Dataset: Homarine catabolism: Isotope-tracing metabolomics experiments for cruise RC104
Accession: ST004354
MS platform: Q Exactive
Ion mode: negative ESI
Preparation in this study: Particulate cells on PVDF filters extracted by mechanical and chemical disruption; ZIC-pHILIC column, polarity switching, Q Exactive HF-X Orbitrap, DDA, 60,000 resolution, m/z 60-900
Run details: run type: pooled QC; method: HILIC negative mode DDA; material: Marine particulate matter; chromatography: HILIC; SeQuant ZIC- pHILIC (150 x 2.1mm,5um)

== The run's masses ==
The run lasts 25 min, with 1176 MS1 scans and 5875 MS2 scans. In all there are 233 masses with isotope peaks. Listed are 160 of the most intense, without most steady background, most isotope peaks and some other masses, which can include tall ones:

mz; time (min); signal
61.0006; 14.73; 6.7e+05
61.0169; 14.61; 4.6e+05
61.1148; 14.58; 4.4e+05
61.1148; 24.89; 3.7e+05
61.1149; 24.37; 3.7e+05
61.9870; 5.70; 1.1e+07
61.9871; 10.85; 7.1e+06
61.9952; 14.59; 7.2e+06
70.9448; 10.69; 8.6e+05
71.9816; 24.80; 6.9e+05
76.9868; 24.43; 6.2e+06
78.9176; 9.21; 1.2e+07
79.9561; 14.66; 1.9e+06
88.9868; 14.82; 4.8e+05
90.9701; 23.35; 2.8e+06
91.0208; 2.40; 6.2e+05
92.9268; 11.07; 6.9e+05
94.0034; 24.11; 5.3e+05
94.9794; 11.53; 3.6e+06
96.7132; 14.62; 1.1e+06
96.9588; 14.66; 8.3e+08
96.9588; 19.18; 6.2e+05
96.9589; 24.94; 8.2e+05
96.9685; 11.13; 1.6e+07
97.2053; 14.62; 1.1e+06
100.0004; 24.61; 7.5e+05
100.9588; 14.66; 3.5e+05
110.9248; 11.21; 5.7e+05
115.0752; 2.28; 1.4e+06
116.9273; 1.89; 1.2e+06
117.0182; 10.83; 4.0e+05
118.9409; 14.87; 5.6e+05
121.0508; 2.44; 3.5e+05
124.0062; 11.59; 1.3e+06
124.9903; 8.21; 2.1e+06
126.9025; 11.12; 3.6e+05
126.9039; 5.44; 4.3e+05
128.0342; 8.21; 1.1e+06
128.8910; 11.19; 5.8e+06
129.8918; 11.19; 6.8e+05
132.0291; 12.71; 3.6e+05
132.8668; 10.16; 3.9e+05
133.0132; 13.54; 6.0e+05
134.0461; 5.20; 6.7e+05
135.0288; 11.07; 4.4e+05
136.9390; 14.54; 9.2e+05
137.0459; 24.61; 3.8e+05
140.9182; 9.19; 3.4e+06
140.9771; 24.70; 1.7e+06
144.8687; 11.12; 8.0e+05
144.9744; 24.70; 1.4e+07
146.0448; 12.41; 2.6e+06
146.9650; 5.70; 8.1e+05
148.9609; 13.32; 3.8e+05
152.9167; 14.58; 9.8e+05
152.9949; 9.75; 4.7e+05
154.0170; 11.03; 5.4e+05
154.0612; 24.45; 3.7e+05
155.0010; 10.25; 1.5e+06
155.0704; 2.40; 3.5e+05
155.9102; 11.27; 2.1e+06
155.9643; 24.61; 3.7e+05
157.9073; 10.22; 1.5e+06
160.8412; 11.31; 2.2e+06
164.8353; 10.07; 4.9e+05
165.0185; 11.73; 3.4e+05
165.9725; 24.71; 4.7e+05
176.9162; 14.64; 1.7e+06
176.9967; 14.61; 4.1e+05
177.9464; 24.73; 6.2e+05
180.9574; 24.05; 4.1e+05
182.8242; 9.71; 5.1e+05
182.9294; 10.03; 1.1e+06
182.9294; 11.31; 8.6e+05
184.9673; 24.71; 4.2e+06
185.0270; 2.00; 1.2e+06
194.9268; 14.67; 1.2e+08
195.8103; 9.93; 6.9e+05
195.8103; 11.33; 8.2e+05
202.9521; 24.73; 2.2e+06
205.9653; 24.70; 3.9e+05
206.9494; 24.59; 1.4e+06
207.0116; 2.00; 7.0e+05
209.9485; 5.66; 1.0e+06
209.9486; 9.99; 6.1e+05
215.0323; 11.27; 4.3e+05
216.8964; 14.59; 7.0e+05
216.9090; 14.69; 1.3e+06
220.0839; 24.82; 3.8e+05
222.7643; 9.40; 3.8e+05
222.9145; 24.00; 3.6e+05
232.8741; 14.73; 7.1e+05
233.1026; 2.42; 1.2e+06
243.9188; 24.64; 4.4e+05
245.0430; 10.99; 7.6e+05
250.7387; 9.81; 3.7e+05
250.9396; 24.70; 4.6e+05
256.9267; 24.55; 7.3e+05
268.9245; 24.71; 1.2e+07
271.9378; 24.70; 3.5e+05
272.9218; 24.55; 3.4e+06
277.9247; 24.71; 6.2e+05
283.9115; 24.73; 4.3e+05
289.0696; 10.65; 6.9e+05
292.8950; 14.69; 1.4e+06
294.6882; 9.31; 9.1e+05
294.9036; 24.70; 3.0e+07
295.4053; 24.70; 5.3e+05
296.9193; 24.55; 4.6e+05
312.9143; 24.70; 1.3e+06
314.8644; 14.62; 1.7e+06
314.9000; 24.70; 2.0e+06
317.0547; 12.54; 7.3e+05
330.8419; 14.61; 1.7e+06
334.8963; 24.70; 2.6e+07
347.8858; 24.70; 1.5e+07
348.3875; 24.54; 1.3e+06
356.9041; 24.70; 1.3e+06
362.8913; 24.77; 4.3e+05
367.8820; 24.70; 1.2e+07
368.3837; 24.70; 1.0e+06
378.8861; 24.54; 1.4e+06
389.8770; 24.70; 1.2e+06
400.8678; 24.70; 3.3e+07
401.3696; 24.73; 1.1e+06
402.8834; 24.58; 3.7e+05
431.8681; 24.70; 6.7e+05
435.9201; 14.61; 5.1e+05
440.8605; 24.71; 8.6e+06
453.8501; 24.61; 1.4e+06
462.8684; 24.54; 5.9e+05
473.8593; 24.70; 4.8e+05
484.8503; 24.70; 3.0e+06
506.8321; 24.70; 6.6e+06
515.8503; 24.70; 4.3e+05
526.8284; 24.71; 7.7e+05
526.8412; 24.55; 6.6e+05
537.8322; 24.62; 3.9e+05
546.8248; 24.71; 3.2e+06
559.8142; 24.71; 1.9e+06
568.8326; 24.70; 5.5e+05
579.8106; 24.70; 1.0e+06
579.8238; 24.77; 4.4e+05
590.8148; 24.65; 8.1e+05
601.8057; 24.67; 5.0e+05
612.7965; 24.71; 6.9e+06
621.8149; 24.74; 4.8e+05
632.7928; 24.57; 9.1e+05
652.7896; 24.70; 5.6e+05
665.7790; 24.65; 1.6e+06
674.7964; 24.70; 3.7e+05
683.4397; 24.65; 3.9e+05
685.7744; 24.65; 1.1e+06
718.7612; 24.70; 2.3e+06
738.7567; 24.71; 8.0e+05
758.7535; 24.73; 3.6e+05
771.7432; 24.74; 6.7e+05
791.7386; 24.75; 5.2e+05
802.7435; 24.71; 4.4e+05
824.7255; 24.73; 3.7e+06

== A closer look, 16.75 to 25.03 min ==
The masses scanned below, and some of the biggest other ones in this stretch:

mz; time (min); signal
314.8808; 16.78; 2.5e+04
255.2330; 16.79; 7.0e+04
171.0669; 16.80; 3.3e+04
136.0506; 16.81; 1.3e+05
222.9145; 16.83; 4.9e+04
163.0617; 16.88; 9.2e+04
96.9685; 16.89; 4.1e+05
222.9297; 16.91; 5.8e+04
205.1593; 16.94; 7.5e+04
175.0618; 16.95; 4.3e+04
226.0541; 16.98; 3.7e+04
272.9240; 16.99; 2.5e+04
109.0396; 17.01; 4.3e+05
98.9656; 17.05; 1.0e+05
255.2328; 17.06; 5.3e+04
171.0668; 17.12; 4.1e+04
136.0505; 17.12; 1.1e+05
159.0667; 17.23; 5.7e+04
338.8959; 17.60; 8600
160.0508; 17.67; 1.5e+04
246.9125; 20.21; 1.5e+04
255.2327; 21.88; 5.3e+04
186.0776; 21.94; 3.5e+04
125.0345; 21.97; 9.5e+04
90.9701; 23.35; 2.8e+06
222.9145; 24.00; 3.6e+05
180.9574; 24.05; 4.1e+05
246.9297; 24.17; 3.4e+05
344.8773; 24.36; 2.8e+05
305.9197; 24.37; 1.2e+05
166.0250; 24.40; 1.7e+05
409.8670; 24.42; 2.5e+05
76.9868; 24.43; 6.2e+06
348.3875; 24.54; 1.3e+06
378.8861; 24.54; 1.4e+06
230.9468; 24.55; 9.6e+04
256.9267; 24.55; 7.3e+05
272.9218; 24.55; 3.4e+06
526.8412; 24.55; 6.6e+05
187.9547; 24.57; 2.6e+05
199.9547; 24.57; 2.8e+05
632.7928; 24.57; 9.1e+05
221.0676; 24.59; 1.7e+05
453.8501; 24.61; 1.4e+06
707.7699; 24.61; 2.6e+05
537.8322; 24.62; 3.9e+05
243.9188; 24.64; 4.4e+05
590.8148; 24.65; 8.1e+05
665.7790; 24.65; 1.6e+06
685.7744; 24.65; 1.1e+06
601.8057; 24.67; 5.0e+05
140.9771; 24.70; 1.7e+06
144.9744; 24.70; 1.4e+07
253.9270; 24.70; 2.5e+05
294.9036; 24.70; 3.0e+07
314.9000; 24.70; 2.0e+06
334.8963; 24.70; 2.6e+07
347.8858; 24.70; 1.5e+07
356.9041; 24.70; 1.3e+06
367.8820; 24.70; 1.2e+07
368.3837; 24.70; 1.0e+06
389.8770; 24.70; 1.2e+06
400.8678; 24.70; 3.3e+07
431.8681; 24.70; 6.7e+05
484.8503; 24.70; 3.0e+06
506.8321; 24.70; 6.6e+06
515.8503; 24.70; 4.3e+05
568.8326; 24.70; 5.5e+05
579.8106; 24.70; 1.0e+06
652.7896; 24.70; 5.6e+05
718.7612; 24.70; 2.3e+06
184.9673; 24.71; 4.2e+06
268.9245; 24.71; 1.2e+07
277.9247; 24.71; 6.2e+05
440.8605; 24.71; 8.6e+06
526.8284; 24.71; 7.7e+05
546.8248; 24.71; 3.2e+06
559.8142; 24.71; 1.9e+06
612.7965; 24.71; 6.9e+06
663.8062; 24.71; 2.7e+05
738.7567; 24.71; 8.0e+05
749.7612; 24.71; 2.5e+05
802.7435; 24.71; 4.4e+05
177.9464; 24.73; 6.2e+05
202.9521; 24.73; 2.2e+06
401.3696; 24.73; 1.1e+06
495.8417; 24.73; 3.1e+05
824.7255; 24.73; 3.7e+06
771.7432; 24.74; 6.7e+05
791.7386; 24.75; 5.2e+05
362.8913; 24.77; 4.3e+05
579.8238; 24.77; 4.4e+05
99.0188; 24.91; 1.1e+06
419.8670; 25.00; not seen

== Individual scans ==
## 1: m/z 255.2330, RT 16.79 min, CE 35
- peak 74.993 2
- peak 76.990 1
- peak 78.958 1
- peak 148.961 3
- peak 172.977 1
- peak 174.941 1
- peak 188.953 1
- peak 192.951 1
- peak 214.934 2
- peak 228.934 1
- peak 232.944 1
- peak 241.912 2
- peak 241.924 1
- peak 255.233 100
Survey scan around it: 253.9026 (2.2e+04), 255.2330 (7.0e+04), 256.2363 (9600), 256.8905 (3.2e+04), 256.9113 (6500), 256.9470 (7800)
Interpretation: C16H31O2-; most likely C16H32O2 as [M-H]-. No structure assigned.

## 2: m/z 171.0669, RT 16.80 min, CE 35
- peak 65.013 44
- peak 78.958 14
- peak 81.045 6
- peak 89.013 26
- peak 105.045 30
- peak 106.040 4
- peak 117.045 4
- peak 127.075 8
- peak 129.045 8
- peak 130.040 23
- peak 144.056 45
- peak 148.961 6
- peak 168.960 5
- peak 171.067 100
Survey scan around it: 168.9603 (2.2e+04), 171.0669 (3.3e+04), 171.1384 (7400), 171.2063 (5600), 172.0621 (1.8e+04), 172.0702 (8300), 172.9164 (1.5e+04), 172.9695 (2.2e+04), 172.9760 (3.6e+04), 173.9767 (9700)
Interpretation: Best ion formula, uncertain: C9H7N4-. The call may need more than this one scan.

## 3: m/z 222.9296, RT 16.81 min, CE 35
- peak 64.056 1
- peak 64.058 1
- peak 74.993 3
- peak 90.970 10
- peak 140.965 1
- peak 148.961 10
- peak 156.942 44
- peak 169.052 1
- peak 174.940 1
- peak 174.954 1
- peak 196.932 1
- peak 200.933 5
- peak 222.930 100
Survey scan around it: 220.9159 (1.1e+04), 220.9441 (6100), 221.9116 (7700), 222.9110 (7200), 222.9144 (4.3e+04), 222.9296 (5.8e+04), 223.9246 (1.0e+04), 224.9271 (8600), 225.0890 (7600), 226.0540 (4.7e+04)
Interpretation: Likely inorganic or metal-containing ion.

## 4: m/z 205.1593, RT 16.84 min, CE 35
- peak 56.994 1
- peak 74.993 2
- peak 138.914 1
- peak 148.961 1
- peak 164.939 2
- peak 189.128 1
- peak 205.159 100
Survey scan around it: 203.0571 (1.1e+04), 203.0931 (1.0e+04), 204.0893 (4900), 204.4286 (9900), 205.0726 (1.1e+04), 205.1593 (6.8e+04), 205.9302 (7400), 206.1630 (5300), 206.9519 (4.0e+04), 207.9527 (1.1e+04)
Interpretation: Best ion formula, uncertain: C14H21O-. A better scan would help confirm this.

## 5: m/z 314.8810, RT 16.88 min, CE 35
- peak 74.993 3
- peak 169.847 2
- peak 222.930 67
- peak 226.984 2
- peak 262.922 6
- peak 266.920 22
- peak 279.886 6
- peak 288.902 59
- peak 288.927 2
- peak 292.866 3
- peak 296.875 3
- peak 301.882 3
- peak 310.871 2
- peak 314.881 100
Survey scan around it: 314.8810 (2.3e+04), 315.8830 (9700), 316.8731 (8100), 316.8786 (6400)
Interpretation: Likely inorganic or metal-containing ion. A better scan would help confirm this.

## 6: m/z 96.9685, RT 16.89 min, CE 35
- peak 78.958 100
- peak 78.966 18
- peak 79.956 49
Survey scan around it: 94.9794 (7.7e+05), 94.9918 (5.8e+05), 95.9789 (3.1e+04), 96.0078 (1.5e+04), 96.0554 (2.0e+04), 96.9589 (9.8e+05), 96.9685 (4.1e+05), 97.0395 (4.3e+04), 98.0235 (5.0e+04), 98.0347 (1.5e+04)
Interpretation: Likely inorganic or metal-containing ion. The spectrum may be mixed.

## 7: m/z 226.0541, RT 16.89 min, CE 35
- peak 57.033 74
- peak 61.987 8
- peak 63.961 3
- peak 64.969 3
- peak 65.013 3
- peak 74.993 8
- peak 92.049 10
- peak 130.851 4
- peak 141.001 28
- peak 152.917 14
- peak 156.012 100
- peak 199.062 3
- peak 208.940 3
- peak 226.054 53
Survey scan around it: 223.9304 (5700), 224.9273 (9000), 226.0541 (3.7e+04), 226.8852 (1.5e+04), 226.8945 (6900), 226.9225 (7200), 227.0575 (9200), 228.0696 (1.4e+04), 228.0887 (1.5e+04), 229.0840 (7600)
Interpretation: Best ion formula, uncertain: C10H12NO3S-. The call may need more than this one scan.

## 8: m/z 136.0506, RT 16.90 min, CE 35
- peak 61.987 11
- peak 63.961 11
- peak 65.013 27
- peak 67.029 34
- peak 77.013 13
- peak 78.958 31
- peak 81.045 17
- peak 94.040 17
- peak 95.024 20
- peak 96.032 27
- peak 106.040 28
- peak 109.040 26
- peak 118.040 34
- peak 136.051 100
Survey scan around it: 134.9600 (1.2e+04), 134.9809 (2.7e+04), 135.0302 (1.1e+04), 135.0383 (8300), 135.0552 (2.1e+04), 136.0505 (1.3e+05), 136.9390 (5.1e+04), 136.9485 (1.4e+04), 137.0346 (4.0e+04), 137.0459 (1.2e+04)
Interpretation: Neutral losses: H2O to 118.040, HCN to 109.040, CH2O to 106.040, C2H2O to 94.040. No formula scored well. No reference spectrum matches.

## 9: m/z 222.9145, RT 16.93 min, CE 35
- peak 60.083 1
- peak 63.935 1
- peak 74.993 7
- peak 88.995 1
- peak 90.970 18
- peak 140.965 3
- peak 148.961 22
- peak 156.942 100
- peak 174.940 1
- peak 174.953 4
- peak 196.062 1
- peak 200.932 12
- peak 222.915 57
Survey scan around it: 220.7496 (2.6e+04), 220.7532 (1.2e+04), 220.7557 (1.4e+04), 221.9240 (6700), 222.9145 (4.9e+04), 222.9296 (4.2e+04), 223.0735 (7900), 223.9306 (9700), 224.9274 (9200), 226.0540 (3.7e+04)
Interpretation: Likely inorganic or metal-containing ion. The spectrum may be mixed.

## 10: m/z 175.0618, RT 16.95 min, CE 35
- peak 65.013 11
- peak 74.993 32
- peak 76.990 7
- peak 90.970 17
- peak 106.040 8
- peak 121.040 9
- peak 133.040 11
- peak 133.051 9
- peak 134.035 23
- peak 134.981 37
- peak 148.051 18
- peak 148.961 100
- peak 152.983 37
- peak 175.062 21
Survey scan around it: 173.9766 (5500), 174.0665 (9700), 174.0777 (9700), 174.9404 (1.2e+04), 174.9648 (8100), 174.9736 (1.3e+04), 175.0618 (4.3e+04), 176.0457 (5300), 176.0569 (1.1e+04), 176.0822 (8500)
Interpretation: Best ion formula, uncertain: C7H11O5-. Much of the strong signal is not assigned to this ion.

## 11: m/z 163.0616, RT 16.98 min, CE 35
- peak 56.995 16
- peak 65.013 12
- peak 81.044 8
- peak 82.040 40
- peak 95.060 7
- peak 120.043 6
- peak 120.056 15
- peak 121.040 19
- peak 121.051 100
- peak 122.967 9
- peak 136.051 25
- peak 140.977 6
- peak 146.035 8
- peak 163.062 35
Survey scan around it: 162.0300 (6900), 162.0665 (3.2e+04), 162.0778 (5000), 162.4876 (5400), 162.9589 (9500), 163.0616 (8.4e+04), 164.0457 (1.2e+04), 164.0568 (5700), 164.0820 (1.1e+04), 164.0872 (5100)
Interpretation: Best ion formula, uncertain: C7H7N4O-. The call may need more than this one scan.

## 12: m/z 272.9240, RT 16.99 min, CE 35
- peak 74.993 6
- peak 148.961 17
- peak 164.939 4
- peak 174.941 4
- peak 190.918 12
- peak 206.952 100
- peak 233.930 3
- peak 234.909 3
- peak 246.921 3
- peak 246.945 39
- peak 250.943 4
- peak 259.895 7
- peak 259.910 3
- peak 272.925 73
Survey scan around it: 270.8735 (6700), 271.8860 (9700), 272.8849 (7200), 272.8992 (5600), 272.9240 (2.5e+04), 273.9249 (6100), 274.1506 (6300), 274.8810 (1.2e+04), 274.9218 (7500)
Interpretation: Likely inorganic or metal-containing ion.

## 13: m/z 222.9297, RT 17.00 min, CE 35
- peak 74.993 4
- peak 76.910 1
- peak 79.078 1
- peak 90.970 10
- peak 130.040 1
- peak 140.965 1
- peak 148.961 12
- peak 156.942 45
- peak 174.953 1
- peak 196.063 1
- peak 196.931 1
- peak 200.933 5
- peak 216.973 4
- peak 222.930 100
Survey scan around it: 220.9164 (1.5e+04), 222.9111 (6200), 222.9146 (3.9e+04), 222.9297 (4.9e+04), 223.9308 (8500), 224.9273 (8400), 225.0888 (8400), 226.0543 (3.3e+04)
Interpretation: Likely inorganic or metal-containing ion.

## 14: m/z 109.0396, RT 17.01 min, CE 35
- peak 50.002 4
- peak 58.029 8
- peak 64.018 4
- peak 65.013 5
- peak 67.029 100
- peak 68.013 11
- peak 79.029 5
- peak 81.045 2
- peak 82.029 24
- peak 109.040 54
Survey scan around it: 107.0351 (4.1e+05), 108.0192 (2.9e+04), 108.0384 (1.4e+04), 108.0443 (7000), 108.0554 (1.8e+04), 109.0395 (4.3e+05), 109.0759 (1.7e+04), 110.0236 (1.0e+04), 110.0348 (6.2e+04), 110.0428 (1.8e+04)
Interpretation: Neutral losses: HCN to 82.029, C2H2O to 67.029. No formula scored well. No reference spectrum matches.

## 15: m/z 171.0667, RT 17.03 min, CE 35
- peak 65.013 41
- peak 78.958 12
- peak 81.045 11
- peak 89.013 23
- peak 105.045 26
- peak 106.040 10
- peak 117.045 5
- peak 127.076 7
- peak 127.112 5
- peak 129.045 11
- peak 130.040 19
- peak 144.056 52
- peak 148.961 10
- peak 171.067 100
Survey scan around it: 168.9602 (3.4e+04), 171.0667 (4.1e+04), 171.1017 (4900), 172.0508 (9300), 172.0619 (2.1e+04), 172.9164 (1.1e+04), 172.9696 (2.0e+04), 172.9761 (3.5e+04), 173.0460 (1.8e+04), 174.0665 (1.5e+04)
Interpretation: Best ion formula, uncertain: C9H7N4-. The call may need more than this one scan.

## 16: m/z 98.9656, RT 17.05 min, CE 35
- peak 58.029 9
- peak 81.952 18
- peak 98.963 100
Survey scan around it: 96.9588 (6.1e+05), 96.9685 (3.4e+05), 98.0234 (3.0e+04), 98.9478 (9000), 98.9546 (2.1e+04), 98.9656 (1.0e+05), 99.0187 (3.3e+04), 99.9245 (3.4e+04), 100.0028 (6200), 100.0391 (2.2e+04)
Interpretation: Likely inorganic or metal-containing ion. A better scan would help confirm this.

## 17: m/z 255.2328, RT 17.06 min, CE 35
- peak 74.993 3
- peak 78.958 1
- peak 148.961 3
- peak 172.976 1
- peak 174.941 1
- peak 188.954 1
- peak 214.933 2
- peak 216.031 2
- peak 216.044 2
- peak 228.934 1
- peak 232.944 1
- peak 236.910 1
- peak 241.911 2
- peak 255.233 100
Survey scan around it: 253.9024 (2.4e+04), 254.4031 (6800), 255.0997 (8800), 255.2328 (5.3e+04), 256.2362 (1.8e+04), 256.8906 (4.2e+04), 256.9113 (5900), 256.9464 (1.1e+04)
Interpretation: Composition C16H31O2-; not identified further. A better scan would help confirm this.

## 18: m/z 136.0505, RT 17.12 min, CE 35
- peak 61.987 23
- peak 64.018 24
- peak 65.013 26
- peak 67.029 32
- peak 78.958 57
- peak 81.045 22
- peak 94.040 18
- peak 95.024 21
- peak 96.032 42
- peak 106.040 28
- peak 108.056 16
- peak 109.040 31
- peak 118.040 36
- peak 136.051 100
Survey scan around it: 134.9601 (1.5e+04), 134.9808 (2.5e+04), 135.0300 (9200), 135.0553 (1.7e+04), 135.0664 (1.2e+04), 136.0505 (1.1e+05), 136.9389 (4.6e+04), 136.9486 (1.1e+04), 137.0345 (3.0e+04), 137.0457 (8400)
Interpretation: Neutral losses: H2O to 118.040, HCN to 109.040, CH2O to 106.040, C2H2O to 94.040. No formula scored well. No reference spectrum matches.

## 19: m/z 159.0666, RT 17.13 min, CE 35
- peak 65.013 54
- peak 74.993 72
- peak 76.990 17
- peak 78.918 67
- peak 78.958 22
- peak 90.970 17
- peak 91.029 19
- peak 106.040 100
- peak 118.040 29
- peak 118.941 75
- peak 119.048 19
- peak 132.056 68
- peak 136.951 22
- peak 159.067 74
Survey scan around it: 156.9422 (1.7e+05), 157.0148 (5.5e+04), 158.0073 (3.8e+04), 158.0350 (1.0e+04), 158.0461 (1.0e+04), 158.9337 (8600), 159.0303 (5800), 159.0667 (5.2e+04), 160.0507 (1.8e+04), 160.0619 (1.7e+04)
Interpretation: Best ion formula, uncertain: C8H7N4-. The call may need more than this one scan.

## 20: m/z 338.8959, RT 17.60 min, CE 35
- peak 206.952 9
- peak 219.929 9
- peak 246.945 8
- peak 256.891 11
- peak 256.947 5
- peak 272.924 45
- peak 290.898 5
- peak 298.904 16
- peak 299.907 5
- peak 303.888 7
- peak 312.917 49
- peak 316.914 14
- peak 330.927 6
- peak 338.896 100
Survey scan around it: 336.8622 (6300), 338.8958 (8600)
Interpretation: Likely inorganic or metal-containing ion.

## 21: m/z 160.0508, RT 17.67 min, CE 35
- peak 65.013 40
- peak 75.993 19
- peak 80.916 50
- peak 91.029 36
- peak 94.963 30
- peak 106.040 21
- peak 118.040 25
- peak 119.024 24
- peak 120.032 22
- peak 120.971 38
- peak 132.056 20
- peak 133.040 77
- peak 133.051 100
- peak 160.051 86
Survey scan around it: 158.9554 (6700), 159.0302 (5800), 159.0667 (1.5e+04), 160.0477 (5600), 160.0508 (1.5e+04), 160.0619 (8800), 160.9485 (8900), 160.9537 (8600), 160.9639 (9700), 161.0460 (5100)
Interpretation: Neutral losses: HCN to 133.040, CO to 132.056, C2H2O to 118.040. No formula scored well. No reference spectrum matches.

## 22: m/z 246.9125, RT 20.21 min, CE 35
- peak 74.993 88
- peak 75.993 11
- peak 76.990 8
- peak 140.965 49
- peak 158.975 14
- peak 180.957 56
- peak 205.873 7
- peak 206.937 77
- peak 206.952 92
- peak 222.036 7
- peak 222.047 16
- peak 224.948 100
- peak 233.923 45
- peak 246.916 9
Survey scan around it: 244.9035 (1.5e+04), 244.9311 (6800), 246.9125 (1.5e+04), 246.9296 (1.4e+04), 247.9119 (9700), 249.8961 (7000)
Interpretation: Likely inorganic or metal-containing ion.

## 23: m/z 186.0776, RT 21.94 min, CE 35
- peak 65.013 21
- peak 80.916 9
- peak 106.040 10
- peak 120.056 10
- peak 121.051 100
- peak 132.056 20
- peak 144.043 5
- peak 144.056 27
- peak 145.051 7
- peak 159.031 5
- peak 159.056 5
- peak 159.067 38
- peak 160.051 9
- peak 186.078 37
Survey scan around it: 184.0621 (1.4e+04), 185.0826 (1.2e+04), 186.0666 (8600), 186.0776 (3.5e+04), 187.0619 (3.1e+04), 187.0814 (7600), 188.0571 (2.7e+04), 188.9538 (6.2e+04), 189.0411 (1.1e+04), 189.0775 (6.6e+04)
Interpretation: Composition C9H8N5-; not identified further. A better scan would help confirm this.

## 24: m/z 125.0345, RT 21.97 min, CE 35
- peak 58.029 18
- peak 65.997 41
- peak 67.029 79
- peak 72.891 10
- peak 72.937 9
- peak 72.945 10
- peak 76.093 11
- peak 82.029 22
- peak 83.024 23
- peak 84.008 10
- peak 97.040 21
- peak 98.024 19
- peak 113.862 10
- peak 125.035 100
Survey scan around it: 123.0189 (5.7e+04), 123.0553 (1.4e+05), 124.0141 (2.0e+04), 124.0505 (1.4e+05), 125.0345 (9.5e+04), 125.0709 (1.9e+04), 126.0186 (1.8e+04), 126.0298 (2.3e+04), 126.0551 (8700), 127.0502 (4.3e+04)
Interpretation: Neutral losses: HCN to 98.024, CO to 97.040, C2H2O to 83.024, HNCO to 82.029. No formula scored well. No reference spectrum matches.

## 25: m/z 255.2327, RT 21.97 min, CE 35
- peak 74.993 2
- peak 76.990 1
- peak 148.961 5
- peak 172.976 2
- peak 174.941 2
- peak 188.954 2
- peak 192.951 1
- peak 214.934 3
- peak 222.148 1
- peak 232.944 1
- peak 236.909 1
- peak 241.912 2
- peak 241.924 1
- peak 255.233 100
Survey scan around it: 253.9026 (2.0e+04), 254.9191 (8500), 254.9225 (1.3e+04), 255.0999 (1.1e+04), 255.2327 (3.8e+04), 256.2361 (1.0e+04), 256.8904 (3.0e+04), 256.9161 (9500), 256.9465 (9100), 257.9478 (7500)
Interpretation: Best ion formula, uncertain: C16H31O2-.

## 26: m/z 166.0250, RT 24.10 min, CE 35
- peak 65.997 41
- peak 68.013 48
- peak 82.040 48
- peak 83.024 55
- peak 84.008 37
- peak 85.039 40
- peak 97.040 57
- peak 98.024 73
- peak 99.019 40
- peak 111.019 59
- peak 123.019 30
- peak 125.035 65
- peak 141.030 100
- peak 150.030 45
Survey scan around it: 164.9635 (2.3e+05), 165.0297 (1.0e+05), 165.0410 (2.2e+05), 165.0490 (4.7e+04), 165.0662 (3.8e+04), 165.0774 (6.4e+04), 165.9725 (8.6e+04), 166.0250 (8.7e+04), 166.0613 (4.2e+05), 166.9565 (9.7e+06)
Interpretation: No formula scored well. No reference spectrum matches. The spectrum may be mixed.

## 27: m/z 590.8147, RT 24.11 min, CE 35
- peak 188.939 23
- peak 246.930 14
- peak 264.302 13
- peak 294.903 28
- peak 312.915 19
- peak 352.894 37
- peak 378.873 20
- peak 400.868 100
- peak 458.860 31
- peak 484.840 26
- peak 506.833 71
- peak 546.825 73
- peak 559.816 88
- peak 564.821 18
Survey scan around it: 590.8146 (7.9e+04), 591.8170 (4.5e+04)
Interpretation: Likely inorganic or metal-containing ion.

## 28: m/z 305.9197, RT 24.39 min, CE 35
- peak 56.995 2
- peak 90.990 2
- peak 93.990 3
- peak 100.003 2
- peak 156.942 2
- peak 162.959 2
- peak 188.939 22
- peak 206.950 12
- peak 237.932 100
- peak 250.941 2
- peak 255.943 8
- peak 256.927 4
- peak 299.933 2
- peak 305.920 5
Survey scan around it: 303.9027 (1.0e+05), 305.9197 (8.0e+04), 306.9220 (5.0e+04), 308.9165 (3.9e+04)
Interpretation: Likely inorganic or metal-containing ion.

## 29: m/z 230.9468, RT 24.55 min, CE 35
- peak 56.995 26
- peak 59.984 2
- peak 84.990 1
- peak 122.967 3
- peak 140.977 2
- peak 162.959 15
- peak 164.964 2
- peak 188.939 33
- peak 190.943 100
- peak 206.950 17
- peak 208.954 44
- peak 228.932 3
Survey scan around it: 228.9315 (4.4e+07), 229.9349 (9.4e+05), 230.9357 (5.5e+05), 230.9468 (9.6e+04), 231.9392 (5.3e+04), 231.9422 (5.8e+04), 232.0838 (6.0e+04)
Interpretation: Likely inorganic or metal-containing ion. The spectrum may be mixed.

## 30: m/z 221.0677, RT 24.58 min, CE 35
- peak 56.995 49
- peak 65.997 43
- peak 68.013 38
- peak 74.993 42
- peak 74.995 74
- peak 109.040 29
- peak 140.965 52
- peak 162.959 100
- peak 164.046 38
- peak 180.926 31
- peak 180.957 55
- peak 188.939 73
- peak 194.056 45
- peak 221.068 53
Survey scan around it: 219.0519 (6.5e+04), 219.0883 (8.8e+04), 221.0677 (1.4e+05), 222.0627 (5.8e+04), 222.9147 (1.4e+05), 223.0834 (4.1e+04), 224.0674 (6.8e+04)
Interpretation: Neutral losses: HCN to 194.056. No formula scored well. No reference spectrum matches.

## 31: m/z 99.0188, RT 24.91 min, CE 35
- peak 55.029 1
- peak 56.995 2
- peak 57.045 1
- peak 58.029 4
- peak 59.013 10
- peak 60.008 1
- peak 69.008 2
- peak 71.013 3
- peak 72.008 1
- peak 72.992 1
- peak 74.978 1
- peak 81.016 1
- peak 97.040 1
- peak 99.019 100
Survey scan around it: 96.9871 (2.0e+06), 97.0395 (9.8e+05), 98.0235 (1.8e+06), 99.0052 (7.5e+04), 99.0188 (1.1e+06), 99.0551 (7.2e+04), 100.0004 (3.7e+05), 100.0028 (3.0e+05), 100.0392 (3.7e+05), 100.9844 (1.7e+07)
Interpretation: Neutral losses: CH2O to 69.008, CO2 to 55.029. No formula scored well. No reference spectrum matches.

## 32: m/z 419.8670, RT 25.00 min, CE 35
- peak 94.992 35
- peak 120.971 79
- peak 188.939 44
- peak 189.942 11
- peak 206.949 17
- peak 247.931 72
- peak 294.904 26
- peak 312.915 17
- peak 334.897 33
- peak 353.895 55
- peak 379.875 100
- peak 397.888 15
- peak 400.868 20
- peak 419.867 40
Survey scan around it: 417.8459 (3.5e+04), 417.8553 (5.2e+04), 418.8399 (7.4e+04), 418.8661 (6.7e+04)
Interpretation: Likely inorganic or metal-containing ion.

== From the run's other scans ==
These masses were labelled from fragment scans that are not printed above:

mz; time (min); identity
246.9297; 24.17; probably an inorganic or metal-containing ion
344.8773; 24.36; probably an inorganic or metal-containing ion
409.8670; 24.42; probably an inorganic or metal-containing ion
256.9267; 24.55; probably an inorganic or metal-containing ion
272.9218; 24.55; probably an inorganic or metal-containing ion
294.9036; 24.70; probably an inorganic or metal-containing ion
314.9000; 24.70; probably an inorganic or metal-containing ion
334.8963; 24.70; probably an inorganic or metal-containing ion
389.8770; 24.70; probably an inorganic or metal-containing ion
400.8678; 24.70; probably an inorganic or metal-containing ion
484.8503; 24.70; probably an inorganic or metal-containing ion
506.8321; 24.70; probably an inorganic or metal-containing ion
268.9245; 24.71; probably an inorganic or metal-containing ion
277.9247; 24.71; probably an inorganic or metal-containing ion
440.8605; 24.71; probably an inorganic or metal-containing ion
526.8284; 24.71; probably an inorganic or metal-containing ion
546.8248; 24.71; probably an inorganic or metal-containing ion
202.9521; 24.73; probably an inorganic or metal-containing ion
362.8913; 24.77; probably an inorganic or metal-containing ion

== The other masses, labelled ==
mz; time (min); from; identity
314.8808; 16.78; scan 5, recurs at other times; probably an inorganic or metal-containing ion (perhaps background, or a peak's tail)
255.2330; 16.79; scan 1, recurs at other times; probably C16H32O2 [M-H]- (perhaps background, or a peak's tail)
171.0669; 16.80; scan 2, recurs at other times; tentatively C9H7N4- (perhaps background, or a peak's tail)
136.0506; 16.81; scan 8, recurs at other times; not assigned (perhaps background, or a peak's tail)
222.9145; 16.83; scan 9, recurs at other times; probably an inorganic or metal-containing ion (perhaps background, or a peak's tail)
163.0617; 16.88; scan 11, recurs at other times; tentatively C7H7N4O- (perhaps background, or a peak's tail)
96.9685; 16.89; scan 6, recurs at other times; probably an inorganic or metal-containing ion (perhaps background, or a peak's tail)
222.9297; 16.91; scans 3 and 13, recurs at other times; probably an inorganic or metal-containing ion (perhaps background, or a peak's tail)
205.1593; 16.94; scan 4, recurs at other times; tentatively C14H21O- (perhaps background, or a peak's tail)
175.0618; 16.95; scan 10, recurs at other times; tentatively C7H11O5- (the spectrum may be mixed) (perhaps background, or a peak's tail)
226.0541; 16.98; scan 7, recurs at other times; tentatively C10H12NO3S- (perhaps background, or a peak's tail)
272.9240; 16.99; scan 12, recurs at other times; probably an inorganic or metal-containing ion (perhaps background, or a peak's tail)
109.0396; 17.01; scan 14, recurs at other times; not assigned (perhaps background, or a peak's tail)
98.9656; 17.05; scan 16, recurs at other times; probably an inorganic or metal-containing ion (perhaps background, or a peak's tail)
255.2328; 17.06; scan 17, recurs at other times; probably C16H31O2- (perhaps background, or a peak's tail)
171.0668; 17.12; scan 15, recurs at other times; tentatively C9H7N4- (perhaps background, or a peak's tail)
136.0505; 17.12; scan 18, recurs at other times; not assigned (perhaps background, or a peak's tail)
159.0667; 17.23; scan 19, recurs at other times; tentatively C8H7N4- (perhaps background, or a peak's tail)
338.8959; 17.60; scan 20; probably an inorganic or metal-containing ion
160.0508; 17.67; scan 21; not assigned
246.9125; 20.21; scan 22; probably an inorganic or metal-containing ion
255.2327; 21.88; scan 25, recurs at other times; tentatively C16H31O2- (perhaps background, or a peak's tail)
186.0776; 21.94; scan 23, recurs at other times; probably C9H8N5- (perhaps background, or a peak's tail)
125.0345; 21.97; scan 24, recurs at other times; not assigned (perhaps background, or a peak's tail)
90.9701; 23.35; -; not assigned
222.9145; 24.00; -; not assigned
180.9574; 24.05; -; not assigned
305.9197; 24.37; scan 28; probably an inorganic or metal-containing ion
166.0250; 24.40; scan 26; not assigned
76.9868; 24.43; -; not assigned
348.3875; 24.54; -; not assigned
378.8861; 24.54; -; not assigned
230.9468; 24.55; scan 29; probably an inorganic or metal-containing ion
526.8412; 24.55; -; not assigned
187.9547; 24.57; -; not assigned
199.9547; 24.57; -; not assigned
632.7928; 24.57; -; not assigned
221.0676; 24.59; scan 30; not assigned
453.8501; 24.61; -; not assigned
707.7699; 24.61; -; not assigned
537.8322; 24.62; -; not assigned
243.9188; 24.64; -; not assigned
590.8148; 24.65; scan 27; probably an inorganic or metal-containing ion
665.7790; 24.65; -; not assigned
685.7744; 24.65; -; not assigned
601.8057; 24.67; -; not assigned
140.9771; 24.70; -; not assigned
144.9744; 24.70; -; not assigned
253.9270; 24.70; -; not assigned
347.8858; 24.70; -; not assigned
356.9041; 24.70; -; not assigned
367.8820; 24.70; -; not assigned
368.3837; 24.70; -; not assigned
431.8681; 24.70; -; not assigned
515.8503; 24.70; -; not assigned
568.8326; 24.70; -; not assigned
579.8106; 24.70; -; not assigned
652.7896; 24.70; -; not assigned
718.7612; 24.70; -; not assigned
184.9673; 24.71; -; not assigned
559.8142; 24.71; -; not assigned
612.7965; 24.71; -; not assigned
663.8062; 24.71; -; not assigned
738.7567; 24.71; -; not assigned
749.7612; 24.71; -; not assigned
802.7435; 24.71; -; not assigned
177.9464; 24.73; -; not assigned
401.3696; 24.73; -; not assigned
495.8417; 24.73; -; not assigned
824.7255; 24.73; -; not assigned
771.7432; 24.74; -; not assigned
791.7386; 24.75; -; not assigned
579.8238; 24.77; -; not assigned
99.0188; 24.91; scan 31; not assigned
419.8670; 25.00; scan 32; probably an inorganic or metal-containing ion (not in the survey scan, so doubtful)